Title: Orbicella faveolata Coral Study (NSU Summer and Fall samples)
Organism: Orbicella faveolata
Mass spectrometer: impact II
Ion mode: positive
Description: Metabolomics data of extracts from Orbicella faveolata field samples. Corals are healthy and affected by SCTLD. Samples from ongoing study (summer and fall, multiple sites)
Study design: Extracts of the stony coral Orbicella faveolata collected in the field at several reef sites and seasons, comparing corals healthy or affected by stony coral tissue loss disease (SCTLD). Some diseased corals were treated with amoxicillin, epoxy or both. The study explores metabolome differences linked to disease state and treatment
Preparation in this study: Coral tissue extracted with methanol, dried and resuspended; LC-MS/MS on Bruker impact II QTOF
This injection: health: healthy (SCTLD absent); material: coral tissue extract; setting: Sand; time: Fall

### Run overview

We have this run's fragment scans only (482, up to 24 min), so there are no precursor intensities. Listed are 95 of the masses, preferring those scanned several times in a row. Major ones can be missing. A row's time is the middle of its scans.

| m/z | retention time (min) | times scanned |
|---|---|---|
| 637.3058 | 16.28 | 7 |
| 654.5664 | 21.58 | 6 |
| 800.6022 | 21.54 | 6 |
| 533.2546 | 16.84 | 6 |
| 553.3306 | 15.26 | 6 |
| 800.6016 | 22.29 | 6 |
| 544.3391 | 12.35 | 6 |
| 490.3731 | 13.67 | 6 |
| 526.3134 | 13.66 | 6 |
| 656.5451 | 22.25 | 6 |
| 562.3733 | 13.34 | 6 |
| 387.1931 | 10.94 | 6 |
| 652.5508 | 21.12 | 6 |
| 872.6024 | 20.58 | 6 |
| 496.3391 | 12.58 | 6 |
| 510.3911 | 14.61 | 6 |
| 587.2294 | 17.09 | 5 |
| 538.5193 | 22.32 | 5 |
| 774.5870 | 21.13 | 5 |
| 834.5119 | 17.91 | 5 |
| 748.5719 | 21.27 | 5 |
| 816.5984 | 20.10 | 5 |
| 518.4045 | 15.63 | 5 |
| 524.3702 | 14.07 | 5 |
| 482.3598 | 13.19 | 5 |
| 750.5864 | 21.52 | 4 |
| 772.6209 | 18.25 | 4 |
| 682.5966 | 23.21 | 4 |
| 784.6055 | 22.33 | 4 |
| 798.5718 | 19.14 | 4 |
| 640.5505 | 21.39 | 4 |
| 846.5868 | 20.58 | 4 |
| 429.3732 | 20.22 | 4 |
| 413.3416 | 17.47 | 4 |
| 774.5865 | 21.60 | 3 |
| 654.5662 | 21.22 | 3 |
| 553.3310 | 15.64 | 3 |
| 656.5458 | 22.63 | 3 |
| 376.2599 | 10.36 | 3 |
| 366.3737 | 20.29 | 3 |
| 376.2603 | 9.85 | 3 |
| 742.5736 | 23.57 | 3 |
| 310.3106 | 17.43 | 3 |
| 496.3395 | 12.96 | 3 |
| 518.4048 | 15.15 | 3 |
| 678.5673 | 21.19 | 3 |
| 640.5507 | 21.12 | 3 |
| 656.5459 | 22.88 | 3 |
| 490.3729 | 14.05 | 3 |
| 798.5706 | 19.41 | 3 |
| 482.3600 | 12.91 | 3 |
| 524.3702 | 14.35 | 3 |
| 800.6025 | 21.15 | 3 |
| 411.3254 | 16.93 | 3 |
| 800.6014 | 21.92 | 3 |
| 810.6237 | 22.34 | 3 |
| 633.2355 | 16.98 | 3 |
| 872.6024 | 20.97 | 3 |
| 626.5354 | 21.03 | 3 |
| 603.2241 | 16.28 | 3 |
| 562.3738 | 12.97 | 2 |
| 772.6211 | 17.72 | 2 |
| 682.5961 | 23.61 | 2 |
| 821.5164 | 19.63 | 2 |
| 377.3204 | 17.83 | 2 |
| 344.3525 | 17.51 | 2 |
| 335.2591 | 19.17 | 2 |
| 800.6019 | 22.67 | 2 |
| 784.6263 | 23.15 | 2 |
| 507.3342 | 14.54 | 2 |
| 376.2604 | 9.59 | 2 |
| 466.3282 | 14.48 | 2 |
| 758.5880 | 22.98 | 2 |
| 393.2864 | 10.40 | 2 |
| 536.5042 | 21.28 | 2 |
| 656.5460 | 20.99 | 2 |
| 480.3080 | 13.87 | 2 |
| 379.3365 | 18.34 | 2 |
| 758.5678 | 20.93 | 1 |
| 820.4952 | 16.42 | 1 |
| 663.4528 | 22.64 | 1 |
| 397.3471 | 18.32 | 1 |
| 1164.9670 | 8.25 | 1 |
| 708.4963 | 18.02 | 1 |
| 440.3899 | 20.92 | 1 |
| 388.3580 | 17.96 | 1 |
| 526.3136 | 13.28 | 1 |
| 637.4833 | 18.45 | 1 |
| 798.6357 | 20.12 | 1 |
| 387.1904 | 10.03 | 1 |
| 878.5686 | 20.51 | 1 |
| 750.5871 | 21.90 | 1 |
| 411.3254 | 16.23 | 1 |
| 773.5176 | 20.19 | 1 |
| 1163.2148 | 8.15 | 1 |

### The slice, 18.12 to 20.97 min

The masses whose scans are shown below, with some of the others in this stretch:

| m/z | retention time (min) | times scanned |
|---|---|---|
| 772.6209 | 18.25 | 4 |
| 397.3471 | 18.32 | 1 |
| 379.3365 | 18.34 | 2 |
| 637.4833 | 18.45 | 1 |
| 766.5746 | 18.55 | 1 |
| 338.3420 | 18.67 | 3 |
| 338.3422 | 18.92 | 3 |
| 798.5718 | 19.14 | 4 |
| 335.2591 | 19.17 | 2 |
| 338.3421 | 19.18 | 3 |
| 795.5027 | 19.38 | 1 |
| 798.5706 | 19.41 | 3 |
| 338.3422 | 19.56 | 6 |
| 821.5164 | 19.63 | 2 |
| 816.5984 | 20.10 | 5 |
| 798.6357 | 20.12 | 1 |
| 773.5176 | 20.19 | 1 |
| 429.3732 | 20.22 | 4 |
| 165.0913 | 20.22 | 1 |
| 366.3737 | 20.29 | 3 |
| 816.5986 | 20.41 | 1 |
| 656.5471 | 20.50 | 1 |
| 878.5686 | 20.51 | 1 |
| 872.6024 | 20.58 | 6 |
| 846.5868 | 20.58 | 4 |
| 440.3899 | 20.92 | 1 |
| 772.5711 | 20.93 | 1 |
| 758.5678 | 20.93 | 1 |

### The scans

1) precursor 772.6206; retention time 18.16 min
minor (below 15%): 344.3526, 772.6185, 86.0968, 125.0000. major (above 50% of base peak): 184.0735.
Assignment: Ion C44H87NO7P+, likely [M+H]+ of C44H86NO7P; structure open. (p = 0.96) Likely class: Glycerophospholipids.

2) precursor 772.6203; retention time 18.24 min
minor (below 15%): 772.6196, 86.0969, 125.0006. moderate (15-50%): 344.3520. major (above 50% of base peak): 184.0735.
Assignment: Lipid PC O-36:2 (C44H86NO7P, [M+H]+); chains and positions are not fixed. (p = 0.96)

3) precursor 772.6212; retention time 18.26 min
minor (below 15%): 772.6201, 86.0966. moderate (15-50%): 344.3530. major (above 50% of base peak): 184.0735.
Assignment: Ion C44H87NO7P+, likely [M+H]+ of C44H86NO7P; structure open. (p = 0.94)

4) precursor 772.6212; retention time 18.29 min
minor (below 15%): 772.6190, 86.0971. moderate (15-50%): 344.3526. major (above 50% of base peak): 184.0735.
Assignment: Ion C44H87NO7P+, likely [M+H]+ of C44H86NO7P; structure open. (p = 0.94) Likely class: Glycerophospholipids.

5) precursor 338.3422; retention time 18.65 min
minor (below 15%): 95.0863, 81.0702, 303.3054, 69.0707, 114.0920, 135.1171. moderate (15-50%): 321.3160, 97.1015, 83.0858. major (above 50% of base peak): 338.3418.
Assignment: Level 3: C22H43NO | [M+H]+ | FA 22:1 amide or isomer. Double-bond position and branching are not determined.

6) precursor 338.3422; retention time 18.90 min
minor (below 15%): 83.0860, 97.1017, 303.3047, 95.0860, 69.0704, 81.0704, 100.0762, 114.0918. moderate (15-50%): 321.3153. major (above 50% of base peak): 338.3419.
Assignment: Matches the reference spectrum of FA 22:1 amide: C22H43NO, ion [M+H]+.

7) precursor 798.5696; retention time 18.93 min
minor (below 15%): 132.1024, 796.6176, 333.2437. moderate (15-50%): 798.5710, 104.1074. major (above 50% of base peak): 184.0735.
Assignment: Lipid PC 36:4;O (C44H80NO9P, [M+H]+); chains and positions are not fixed. (p = 0.94)

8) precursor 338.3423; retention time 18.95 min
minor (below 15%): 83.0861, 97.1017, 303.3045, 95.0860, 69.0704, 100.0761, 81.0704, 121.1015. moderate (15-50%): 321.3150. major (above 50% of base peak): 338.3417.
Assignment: Lipid FA 22:1 amide (C22H43NO, [M+H]+), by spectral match. The chain is known only by its carbons and double bonds.

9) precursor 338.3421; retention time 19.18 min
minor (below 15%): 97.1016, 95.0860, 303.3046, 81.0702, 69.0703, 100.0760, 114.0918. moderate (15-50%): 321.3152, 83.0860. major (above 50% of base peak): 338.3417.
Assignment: Tentative: FA 22:1 amide (C22H43NO, [M+H]+).

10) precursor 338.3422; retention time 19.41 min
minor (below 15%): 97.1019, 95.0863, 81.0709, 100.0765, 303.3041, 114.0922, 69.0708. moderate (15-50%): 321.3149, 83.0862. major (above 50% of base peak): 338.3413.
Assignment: C22H43NO, [M+H]+: FA 22:1 amide or an isomer (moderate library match). The chain is known only by its carbons and double bonds.

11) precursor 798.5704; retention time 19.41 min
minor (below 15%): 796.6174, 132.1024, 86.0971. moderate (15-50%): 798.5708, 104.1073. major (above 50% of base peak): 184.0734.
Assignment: Lipid PC 36:4;O (C44H80NO9P, [M+H]+); chains and positions are not fixed. (p = 0.96)

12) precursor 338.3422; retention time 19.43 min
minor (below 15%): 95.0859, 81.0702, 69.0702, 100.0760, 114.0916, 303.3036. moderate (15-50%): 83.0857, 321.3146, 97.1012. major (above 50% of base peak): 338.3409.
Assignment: Level 3: C22H43NO | [M+H]+ | FA 22:1 amide or isomer. The chain is known only by its carbons and double bonds.

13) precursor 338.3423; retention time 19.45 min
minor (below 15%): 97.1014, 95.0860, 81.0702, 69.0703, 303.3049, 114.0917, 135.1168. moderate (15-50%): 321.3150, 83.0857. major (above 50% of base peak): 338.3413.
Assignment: Tentative: FA 22:1 amide (C22H43NO, [M+H]+). Double-bond position and branching are not determined.

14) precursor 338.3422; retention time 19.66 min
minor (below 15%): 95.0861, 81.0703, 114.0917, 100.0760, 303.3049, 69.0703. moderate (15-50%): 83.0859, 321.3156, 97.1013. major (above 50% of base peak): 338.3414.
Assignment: [M+H]+ of C22H43NO. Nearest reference: FA 22:1 amide; the fit is partial.

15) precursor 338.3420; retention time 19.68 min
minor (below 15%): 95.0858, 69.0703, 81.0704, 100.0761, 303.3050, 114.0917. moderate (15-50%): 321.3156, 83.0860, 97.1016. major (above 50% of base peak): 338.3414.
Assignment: [M+H]+ of C22H43NO. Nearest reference: FA 22:1 amide; the fit is partial.

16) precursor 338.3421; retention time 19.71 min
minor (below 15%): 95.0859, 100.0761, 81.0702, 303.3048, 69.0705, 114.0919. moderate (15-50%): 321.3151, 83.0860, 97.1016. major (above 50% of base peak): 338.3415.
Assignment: Tentative: FA 22:1 amide (C22H43NO, [M+H]+). Double-bond position and branching are not determined.

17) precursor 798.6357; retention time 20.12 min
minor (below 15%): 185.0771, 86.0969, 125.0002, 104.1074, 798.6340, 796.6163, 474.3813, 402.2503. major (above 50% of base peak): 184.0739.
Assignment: Lipid: PC O-38:3 (C46H88NO7P, [M+H]+).

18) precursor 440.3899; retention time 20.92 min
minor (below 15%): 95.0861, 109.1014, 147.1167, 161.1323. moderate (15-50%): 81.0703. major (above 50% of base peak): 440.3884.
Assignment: Composition C30H50NO+; not identified further. (p = 0.99)

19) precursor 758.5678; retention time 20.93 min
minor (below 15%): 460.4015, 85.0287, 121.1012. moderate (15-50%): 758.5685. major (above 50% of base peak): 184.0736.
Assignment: Ion C42H81NO8P+, likely [M+H]+ of C42H80NO8P; structure open. (p = 0.98) Likely class: Glycerophospholipids.

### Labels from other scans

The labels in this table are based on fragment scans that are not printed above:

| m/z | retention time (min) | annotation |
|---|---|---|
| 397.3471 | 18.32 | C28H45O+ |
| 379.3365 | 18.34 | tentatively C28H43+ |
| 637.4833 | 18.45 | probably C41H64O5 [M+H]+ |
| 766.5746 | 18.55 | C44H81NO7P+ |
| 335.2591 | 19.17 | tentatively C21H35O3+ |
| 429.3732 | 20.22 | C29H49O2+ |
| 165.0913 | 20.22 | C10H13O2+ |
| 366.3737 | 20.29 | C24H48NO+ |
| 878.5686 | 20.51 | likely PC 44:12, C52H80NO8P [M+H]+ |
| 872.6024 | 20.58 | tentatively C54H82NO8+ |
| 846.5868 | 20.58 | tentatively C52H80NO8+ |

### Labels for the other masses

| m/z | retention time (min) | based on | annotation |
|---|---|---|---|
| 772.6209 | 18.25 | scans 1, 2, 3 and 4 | PC O-36:2, C44H86NO7P [M+H]+ |
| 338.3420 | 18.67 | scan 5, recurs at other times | tentatively FA 22:1 amide or an isomer, C22H43NO [M+H]+, usually a lab contaminant (perhaps background, or a peak's tail) |
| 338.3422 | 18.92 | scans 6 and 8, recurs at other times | putatively FA 22:1 amide, C22H43NO [M+H]+, usually a lab contaminant (perhaps background, or a peak's tail) |
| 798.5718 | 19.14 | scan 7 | PC 36:4;O, C44H80NO9P [M+H]+ |
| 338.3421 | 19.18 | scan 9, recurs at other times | tentatively FA 22:1 amide or an isomer, C22H43NO [M+H]+, usually a lab contaminant (perhaps background, or a peak's tail) |
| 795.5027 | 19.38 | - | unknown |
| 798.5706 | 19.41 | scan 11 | PC 36:4;O, C44H80NO9P [M+H]+ |
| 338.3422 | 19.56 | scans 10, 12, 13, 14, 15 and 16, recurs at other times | tentatively FA 22:1 amide or an isomer, C22H43NO [M+H]+, usually a lab contaminant (perhaps background, or a peak's tail) |
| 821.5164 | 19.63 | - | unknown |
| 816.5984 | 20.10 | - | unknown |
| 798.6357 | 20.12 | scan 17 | PC O-38:3, C46H88NO7P [M+H]+ |
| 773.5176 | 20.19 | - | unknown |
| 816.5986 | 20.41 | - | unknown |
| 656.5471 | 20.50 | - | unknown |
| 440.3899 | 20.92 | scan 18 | C30H50NO+ |
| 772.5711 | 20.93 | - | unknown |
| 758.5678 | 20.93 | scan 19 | probably C42H80NO8P [M+H]+ |